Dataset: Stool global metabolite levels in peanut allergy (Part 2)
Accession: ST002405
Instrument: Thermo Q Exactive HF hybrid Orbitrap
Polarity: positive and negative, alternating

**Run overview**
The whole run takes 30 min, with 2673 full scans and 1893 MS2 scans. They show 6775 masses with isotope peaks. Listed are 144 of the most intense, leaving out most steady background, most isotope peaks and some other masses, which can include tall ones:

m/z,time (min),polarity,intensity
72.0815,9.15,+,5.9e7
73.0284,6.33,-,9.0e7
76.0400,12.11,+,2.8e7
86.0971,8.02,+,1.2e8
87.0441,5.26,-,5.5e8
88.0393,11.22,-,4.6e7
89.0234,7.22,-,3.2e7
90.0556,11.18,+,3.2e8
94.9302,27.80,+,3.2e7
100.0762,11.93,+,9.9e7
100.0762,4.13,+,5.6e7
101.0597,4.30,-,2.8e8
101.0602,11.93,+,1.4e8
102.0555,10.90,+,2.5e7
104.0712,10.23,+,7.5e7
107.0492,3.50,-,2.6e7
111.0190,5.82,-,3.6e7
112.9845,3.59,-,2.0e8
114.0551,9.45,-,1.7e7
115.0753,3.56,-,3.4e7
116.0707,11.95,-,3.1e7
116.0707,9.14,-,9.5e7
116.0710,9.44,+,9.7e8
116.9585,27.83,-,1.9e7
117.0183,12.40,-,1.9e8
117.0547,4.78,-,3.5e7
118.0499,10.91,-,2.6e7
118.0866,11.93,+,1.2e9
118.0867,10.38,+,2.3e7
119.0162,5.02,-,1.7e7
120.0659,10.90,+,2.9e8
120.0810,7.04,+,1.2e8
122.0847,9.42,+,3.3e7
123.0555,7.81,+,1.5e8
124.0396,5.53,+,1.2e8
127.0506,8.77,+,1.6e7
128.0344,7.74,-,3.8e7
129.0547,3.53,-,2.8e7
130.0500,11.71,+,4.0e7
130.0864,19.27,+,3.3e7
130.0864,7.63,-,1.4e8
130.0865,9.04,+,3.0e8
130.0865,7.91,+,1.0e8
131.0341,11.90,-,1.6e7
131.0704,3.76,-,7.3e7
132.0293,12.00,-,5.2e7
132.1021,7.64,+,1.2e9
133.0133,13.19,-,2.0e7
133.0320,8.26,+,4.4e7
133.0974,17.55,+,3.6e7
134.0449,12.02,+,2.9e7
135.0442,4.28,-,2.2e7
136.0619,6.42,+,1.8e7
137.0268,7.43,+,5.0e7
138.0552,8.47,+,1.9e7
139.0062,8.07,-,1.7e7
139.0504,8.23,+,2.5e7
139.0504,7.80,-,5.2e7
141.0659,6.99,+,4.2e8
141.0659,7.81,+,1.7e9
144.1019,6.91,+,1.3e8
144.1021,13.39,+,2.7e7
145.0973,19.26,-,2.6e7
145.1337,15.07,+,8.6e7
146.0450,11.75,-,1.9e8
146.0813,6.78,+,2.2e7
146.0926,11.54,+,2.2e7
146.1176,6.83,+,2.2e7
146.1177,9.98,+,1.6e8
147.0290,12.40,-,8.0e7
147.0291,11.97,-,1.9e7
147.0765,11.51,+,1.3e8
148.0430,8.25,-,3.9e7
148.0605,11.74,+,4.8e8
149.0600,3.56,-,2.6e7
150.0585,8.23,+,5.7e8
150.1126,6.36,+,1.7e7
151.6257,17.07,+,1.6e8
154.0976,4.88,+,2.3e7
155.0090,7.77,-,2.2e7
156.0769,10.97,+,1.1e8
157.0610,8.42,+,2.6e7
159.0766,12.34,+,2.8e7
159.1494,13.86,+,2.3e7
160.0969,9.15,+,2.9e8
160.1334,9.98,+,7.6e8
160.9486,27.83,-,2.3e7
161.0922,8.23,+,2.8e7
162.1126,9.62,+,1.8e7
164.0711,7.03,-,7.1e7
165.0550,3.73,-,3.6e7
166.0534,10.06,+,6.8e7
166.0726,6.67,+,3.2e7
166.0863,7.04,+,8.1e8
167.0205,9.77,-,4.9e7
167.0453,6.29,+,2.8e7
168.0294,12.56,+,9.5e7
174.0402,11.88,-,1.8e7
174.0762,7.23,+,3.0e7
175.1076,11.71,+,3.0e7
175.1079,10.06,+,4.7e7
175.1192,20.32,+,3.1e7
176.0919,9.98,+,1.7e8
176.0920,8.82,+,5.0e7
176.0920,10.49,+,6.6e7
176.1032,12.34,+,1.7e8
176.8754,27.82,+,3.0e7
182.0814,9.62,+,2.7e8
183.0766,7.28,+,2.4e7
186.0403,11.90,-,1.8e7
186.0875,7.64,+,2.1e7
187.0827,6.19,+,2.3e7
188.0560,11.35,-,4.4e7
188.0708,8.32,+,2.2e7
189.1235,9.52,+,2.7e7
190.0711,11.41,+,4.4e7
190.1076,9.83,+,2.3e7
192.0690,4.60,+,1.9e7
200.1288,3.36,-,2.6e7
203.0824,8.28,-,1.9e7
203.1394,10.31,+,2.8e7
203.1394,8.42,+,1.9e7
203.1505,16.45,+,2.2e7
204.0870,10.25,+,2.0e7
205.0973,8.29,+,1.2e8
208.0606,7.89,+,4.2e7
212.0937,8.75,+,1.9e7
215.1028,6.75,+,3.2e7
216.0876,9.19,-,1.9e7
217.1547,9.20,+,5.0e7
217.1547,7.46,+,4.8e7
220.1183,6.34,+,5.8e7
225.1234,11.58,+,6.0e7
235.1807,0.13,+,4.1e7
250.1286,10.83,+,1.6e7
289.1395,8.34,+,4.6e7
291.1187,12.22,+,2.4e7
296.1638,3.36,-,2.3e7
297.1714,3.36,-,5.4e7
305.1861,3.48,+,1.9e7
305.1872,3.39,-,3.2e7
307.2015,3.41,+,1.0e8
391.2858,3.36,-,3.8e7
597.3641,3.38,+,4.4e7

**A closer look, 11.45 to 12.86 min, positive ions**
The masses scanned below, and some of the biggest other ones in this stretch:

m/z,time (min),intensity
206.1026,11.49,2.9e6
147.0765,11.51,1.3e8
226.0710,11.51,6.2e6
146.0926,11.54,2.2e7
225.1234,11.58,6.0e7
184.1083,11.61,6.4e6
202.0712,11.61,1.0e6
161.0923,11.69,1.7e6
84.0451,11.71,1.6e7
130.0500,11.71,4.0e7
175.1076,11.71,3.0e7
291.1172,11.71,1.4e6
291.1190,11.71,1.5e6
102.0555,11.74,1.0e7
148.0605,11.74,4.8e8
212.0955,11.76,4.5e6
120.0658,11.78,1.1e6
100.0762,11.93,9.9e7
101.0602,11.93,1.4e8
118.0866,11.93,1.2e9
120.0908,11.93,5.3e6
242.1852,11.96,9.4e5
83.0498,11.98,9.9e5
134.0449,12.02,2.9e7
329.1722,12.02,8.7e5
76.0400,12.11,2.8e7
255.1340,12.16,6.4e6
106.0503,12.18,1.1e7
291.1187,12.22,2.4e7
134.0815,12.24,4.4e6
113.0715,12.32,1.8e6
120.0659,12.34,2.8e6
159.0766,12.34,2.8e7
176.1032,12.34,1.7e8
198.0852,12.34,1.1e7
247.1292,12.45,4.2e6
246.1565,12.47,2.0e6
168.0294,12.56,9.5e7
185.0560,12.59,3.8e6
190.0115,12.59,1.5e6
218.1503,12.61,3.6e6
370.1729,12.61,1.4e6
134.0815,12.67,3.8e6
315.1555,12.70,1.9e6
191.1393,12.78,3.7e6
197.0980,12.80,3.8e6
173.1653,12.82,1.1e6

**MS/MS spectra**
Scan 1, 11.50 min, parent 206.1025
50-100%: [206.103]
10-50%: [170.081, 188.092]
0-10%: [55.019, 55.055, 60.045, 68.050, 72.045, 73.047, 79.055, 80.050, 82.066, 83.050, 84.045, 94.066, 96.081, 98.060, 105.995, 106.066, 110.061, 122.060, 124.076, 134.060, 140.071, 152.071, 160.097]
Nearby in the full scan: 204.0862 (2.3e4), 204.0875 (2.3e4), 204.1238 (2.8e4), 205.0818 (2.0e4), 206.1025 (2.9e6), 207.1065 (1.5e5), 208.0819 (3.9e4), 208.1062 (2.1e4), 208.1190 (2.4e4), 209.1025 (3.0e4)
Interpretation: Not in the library, but it fragments like Kanosamine (NC(C(O)C=O)C(O)C(O)CO) offset by +26.0157 = +C2H2. (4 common, 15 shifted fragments) Likely C8H15NO5, observed as [M+H]+. The scaffold is a hypothesis.
Peak formulas, by exact mass:
  206.103 C8H16NO5+ (precursor)
  188.092 C8H14NO4+ (loss of H2O)
  170.081 C8H12NO3+ (loss of 2 H2O)
  152.071 C8H10NO2+ (loss of 3 H2O)
  140.071 C7H10NO2+
  134.060 C8H8NO+
  124.076 C7H10NO+
  122.060 C7H8NO+
  110.061 C6H8NO+
  106.066 C7H8N+
  98.060 C5H8NO+
  96.081 C6H10N+
  94.066 C6H8N+
  84.045 C4H6NO+
  83.050 C5H7O+
  82.066 C5H8N+
  80.050 C5H6N+
  79.055 C6H7+
  72.045 C3H6NO+
  68.050 C4H6N+
  60.045 C2H6NO+
  55.055 C4H7+
  55.019 C3H3O+

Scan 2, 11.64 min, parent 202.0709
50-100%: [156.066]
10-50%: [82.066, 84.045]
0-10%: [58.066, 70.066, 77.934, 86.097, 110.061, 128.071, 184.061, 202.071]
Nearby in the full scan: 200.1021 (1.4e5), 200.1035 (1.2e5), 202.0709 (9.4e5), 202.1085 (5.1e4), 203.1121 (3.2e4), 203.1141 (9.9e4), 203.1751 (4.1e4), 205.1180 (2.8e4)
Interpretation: Tentative composition C8H12NO5+. Estimated probability 0.89. Class: Carboxylic acids and derivatives.
Peak formulas, by exact mass:
  202.071 C8H12NO5+ (precursor)
  184.061 C8H10NO4+ (loss of H2O)
  156.066 C7H10NO3+ (loss of CH2O2)
  128.071 C6H10NO2+ (loss of C2H2O3)
  110.061 C6H8NO+ (loss of C2H4O4)
  86.097 C5H12N+
  84.045 C4H6NO+
  82.066 C5H8N+
Ranked candidates for C8H11NO5 [M+H]+:
  1-(1-carboxyethyl)-5-oxopyrrolidine-2-carboxylic acid, CC(C(=O)O)N1C(=O)CCC1C(=O)O (15%)
  1-(1-carboxyethyl)-5-oxopyrrolidine-3-carboxylic acid, CC(C(=O)O)N1CC(C(=O)O)CC1=O (8%)
  other (77%)

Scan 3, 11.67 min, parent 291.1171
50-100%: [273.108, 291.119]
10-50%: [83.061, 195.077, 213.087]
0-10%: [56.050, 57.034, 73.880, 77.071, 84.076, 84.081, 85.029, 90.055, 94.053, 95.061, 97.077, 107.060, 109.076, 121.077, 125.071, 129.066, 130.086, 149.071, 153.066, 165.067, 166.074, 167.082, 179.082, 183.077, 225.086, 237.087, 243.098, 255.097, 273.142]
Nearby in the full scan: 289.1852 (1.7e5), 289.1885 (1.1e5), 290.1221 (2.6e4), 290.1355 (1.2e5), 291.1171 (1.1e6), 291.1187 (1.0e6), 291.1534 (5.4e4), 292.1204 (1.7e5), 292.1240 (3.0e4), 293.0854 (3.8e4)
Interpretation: Likely formula C11H18N2O7 ([M+H]+, ion C11H19N2O7+). Estimated probability 0.80.
Peak formulas, by exact mass:
  291.119 C11H19N2O7+ (precursor)
  273.108 C11H17N2O6+ (loss of H2O)
  255.097 C11H15N2O5+ (loss of 2 H2O)
  237.087 C11H13N2O4+ (loss of 3 H2O)
  213.087 C9H13N2O4+ (loss of C2H6O3)
  195.077 C9H11N2O3+
  183.077 C8H11N2O3+
  167.082 C8H11N2O2+
  153.066 C7H9N2O2+
  149.071 C8H9N2O+
  129.066 C5H9N2O2+
  121.077 C7H9N2+
  95.061 C5H7N2+
  84.081 C5H10N+
  83.061 C4H7N2+

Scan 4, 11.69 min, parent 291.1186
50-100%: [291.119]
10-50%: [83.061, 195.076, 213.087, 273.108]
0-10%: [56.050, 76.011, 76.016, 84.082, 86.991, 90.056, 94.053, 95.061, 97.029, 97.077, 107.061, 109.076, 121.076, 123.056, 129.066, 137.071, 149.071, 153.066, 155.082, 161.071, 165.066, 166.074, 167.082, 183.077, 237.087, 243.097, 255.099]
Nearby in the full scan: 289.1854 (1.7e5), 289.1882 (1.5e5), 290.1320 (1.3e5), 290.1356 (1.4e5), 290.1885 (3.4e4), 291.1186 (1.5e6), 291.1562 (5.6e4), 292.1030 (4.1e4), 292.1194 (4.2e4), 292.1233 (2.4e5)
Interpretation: Likely formula C11H18N2O7 ([M+H]+, ion C11H19N2O7+). Estimated probability 0.80.
Peak formulas, by exact mass:
  291.119 C11H19N2O7+ (precursor)
  273.108 C11H17N2O6+ (loss of H2O)
  255.099 C11H15N2O5+ (loss of 2 H2O)
  213.087 C9H13N2O4+ (loss of C2H6O3)
  195.076 C9H11N2O3+
  183.077 C8H11N2O3+
  167.082 C8H11N2O2+
  153.066 C7H9N2O2+
  149.071 C8H9N2O+
  129.066 C5H9N2O2+
  121.076 C7H9N2+
  95.061 C5H7N2+
  84.082 C5H10N+
  83.061 C4H7N2+

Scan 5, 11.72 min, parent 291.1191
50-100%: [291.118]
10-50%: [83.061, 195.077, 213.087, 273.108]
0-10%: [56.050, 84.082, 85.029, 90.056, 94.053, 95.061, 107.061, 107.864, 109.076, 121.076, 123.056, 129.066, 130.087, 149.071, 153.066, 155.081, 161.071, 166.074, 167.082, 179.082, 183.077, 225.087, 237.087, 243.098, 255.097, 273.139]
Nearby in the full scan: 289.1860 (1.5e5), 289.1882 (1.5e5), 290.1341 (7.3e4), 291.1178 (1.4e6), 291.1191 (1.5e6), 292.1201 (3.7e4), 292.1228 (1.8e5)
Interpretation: Likely formula C11H18N2O7 ([M+H]+, ion C11H19N2O7+). Estimated probability 0.80.
Peak formulas, by exact mass:
  291.118 C11H19N2O7+ (precursor)
  273.108 C11H17N2O6+ (loss of H2O)
  255.097 C11H15N2O5+ (loss of 2 H2O)
  237.087 C11H13N2O4+ (loss of 3 H2O)
  213.087 C9H13N2O4+ (loss of C2H6O3)
  195.077 C9H11N2O3+
  183.077 C8H11N2O3+
  167.082 C8H11N2O2+
  153.066 C7H9N2O2+
  149.071 C8H9N2O+
  129.066 C5H9N2O2+
  121.076 C7H9N2+
  95.061 C5H7N2+
  90.056 C3H8NO2+
  84.082 C5H10N+
  83.061 C4H7N2+

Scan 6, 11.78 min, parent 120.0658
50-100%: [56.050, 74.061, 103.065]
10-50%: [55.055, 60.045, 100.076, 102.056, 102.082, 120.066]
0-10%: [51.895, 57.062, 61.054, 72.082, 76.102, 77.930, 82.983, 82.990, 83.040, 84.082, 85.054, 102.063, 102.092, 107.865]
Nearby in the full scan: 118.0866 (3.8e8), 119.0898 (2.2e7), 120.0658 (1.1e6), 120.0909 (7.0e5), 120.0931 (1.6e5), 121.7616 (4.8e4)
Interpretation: Tentative composition C4H10NO3+. This spectrum alone may not be enough to confirm it. Estimated probability 0.81.
Peak formulas, by exact mass:
  120.066 C4H10NO3+ (precursor)
  102.056 C4H8NO2+ (loss of H2O)
  74.061 C3H8NO+ (loss of CH2O2)
  60.045 C2H6NO+ (loss of C2H4O2)
  56.050 C3H6N+ (loss of CH2O2 + H2O)
Ranked candidates for C4H9NO3 [M+H]+:
  threonine, CC(O)C(N)C(=O)O (12%)
  other (88%)

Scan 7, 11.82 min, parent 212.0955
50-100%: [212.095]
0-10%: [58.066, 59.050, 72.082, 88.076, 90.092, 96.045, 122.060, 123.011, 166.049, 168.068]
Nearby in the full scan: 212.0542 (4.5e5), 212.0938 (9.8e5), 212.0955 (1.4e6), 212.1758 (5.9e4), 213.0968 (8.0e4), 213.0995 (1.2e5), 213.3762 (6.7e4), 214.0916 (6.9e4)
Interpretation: Composition C7H18NO4S+; not identified further. A better scan would help confirm this. Estimated probability 0.98. The spectrum may be mixed.
Peak formulas, by exact mass:
  212.095 C7H18NO4S+ (precursor)
  123.011 C3H7O3S+ (loss of C4H11NO)
  122.060 C7H8NO+
  96.045 C5H6NO+
  90.092 C4H12NO+
  88.076 C4H10NO+
  72.082 C4H10N+
  59.050 C3H7O+
  58.066 C3H8N+

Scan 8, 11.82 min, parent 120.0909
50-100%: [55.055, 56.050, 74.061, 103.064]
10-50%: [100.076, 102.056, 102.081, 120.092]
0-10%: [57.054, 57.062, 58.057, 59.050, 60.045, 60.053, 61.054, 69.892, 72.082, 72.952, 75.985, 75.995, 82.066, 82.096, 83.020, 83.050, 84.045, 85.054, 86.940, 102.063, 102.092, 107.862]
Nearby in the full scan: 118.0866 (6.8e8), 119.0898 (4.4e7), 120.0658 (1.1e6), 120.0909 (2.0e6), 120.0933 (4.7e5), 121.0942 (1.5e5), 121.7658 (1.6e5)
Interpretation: Mass differences fit NH3 to 103.064, H2O to 102.081. Low-mass fragments fit 74.061 C3H8NO+, 72.082 C4H10N+, 60.045 C2H6NO+, 59.050 C3H7O+, 55.055 C4H7+. Formula: undetermined. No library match.

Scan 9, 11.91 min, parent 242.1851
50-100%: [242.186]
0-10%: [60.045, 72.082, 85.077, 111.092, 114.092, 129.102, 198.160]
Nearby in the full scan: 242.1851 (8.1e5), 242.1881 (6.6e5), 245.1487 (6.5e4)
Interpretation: Tentative composition C12H24N3O2+. Estimated probability 0.71.
Peak formulas, by exact mass:
  242.186 C12H24N3O2+ (precursor)
  198.160 C10H20N3O+ (loss of C2H4O)
  129.102 C6H13N2O+
  114.092 C6H12NO+
  111.092 C6H11N2+
  85.077 C4H9N2+
  72.082 C4H10N+
  60.045 C2H6NO+

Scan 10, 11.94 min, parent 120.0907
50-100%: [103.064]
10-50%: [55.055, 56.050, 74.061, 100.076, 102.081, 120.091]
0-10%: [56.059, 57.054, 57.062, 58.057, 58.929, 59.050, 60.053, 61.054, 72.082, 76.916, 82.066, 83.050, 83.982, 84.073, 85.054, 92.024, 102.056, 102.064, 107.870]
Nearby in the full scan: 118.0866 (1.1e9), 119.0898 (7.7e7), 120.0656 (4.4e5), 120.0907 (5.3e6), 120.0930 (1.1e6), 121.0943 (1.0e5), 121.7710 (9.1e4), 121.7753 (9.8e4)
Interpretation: Mass differences fit NH3 to 103.064, H2O to 102.081. Low-mass fragments fit 74.061 C3H8NO+, 59.050 C3H7O+, 55.055 C4H7+. Formula: undetermined. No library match.

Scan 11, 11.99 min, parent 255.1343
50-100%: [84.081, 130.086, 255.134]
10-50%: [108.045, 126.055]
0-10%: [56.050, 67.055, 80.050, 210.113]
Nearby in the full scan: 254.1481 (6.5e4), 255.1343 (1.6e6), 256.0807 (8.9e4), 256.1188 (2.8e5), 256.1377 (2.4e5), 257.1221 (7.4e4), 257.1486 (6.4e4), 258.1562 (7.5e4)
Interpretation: Likely formula C12H18N2O4 ([M+H]+, ion C12H19N2O4+). Estimated probability 0.73. Class: Carboxylic acids and derivatives.
Peak formulas, by exact mass:
  255.134 C12H19N2O4+ (precursor)
  130.086 C6H12NO2+
  126.055 C6H8NO2+
  108.045 C6H6NO+
  84.081 C5H10N+
  67.055 C5H7+
  56.050 C3H6N+
Ranked candidates:
  NC(CCCC[n+]1cc(O)cc(CO)c1)C(=O)O as [M]+ (12%)
  Pyridosine, Cc1cc(=O)c(O)cn1CCCCC(N)C(=O)O as [M+H]+ (10%)
  Cc1c(O)c(=O)ccn1CCCCC(N)C(=O)O as [M+H]+ (4%)
  other (74%)

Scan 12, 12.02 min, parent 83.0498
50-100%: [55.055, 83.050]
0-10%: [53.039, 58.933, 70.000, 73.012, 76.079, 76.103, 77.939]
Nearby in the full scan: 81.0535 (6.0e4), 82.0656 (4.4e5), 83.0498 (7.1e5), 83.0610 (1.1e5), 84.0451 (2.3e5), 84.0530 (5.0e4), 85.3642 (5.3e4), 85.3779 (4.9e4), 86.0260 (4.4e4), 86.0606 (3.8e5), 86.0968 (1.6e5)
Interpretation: Composition C5H7O+; not identified further. May be an in-source fragment. Estimated probability 0.98.
Peak formulas, by exact mass:
  83.050 C5H7O+ (precursor)
  55.055 C4H7+ (loss of CO)
  53.039 C4H5+ (loss of CH2O)

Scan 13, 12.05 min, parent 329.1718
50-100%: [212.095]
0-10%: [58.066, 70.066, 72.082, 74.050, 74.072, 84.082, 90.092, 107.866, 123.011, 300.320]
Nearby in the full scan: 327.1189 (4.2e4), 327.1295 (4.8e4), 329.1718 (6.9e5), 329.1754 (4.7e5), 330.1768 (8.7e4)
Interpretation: Formula candidates: C15H25N2O6+, score 0.14. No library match.

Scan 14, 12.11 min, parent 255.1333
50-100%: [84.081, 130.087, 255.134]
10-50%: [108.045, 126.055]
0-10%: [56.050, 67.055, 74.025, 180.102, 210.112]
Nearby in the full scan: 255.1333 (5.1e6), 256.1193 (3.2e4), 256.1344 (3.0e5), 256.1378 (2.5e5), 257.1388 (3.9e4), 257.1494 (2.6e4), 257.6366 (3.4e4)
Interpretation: Likely formula C12H18N2O4 ([M+H]+, ion C12H19N2O4+). Estimated probability 0.73. Class: Carboxylic acids and derivatives.
Peak formulas, by exact mass:
  255.134 C12H19N2O4+ (precursor)
  130.087 C6H12NO2+
  126.055 C6H8NO2+
  108.045 C6H6NO+
  84.081 C5H10N+
  67.055 C5H7+
  56.050 C3H6N+
Ranked candidates:
  NC(CCCC[n+]1cc(O)cc(CO)c1)C(=O)O as [M]+ (12%)
  Pyridosine, Cc1cc(=O)c(O)cn1CCCCC(N)C(=O)O as [M+H]+ (10%)
  Cc1c(O)c(=O)ccn1CCCCC(N)C(=O)O as [M+H]+ (4%)
  other (74%)

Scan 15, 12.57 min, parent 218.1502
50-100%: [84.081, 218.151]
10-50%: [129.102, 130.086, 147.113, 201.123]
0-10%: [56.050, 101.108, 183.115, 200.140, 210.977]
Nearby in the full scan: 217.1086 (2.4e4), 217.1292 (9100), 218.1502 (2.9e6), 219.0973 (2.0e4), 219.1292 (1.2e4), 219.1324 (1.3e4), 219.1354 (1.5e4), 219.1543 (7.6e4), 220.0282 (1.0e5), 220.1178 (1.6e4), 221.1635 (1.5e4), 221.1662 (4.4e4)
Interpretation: Composition C9H20N3O3+; not identified further. Estimated probability 1.00. Class: Carboxylic acids and derivatives.
Peak formulas, by exact mass:
  218.151 C9H20N3O3+ (precursor)
  201.123 C9H17N2O3+ (loss of NH3)
  200.140 C9H18N3O2+ (loss of H2O)
  147.113 C6H15N2O2+ (loss of C3H5NO)
  130.086 C6H12NO2+ (loss of C3H8N2O)
  129.102 C6H13N2O+ (loss of C3H7NO2)
  101.108 C5H13N2+
  84.081 C5H10N+
  56.050 C3H6N+

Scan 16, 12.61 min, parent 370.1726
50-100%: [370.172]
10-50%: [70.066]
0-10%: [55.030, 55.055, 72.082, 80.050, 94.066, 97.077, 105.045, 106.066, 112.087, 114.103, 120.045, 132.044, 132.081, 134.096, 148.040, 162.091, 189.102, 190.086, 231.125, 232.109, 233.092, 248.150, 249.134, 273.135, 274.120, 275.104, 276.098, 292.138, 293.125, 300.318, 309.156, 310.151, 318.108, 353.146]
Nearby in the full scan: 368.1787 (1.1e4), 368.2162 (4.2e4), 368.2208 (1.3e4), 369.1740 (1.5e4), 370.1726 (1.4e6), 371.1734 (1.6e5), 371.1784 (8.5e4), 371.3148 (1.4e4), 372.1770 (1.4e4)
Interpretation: Mass differences fit NH3 to 353.146, C2H4O2 to 310.151. Formula candidates: C15H24N5O6+, score 0.56. The first would be C15H23N5O6 as [M+H]+. Assuming C15H24N5O6+: fragments: 353.146 C15H21N4O6+, 310.151 C13H20N5O4+, 309.156 C14H21N4O4+, 293.125 C13H17N4O4+, 276.098 C13H14N3O4+, 275.104 C14H15N2O4+, 274.120 C14H16N3O3+, 233.092 C12H13N2O3+, 232.109 C12H14N3O2+, 231.125 C12H15N4O+, 190.086 C11H12NO2+, 162.091 C10H12NO+, 148.040 C8H6NO2+, 134.096 C9H12N+, 132.081 C9H10N+, 120.045 C7H6NO+, 114.103 C5H12N3+, 112.087 C5H10N3+, 106.066 C7H8N+, 105.045 C6H5N2+, 97.077 C5H9N2+, 80.050 C5H6N+, 72.082 C4H10N+, 70.066 C4H8N+, 55.055 C4H7+, 55.030 C2H3N2+. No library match.

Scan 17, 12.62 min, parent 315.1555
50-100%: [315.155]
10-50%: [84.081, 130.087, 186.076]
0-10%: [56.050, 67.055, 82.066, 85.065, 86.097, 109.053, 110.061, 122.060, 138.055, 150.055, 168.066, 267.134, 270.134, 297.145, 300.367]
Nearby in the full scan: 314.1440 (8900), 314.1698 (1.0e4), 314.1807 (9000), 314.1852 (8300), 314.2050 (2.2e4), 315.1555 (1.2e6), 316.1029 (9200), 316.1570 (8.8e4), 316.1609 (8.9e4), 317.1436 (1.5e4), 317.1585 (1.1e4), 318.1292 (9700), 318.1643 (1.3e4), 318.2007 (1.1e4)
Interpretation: Composition C14H23N2O6+; not identified further. Estimated probability 0.98. Class: Carboxylic acids and derivatives.
Peak formulas, by exact mass:
  315.155 C14H23N2O6+ (precursor)
  297.145 C14H21N2O5+ (loss of H2O)
  270.134 C13H20NO5+ (loss of CH3NO)
  267.134 C13H19N2O4+ (loss of CH4O2)
  186.076 C8H12NO4+
  168.066 C8H10NO3+
  138.055 C7H8NO2+
  130.087 C6H12NO2+
  122.060 C7H8NO+
  84.081 C5H10N+
  67.055 C5H7+
  56.050 C3H6N+

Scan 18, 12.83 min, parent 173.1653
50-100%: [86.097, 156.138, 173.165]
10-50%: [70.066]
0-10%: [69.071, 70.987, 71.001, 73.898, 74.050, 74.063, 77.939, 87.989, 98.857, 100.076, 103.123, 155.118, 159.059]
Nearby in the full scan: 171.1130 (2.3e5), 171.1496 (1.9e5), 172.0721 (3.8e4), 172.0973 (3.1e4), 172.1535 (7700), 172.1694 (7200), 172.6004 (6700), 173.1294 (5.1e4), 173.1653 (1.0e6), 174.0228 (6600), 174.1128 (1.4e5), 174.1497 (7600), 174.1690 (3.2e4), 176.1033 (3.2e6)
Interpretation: Likely formula C9H20N2O ([M+H]+, ion C9H21N2O+). Estimated probability 0.97. Class: Carboximidic acids and derivatives.
Peak formulas, by exact mass:
  173.165 C9H21N2O+ (precursor)
  156.138 C9H18NO+ (loss of NH3)
  100.076 C5H10NO+ (loss of C4H11N)
  86.097 C5H12N+ (loss of C4H9NO)
  70.066 C4H8N+
Ranked candidates for C9H20N2O [M+H]+:
  N-(5-aminopentyl)butanamide, CCCC(=O)NCCCCCN (in silico) (11%)
  N-(5-aminopentyl)-2-methylpropanamide, CC(C)C(=O)NCCCCCN (5%)
  other (84%)

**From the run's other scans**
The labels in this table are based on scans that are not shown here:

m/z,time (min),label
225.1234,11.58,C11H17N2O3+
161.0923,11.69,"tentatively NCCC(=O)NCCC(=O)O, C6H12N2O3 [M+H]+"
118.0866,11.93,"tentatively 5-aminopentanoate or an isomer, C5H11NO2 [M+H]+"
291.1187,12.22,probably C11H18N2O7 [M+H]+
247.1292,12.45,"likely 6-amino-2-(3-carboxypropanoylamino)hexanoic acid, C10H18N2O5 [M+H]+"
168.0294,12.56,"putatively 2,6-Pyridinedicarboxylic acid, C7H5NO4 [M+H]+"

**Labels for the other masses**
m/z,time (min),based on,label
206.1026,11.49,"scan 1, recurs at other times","probably C8H15NO5 [M+H]+ (perhaps background, or a peak's tail)"
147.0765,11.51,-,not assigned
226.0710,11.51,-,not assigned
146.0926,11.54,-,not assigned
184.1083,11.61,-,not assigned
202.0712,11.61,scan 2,tentatively C8H12NO5+
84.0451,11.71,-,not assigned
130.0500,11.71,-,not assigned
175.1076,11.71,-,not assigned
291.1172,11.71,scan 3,probably C11H18N2O7 [M+H]+
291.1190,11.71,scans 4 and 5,probably C11H18N2O7 [M+H]+
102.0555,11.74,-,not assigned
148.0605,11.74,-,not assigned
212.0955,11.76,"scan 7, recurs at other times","probably C7H18NO4S+ (the spectrum may be mixed) (perhaps background, or a peak's tail)"
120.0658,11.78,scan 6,tentatively C4H10NO3+
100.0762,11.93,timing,probably [M+H-H2O]+ of the molecule that gives 118.0866 (tentatively 5-aminopentanoate or an isomer)
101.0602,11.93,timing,probably [M+H-NH3]+ of the molecule that gives 118.0866 (tentatively 5-aminopentanoate or an isomer)
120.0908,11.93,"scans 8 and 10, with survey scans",probably an isotope peak of 118.0866
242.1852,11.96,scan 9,tentatively C12H24N3O2+
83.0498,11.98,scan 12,probably C5H7O+
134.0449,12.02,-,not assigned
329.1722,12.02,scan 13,not assigned
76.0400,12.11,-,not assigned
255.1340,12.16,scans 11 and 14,probably C12H18N2O4 [M+H]+
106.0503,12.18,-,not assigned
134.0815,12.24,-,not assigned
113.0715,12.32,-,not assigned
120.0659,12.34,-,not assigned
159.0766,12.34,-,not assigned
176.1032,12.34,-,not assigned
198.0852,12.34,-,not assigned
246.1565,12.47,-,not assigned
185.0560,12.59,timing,"probably [M+NH4]+ of the molecule that gives 168.0294 (putatively 2,6-Pyridinedicarboxylic acid)"
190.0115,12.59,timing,"probably [M+Na]+ of the molecule that gives 168.0294 (putatively 2,6-Pyridinedicarboxylic acid)"
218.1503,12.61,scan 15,C9H20N3O3+
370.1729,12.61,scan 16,not assigned
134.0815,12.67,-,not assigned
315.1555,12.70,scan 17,C14H23N2O6+
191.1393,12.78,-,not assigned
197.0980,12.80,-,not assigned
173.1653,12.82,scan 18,probably C9H20N2O [M+H]+

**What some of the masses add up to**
- At 11.93 min, 3 masses probably come from one molecule, tentatively 5-aminopentanoate or an isomer (C5H11NO2): 118.0866 [M+H]+, 100.0762 [M+H-H2O]+ and 101.0602 [M+H-NH3]+.
- At 12.56 min, 3 masses probably come from one molecule, putatively 2,6-Pyridinedicarboxylic acid (C7H5NO4): 168.0294 [M+H]+, 190.0115 [M+Na]+ and 185.0560 [M+NH4]+.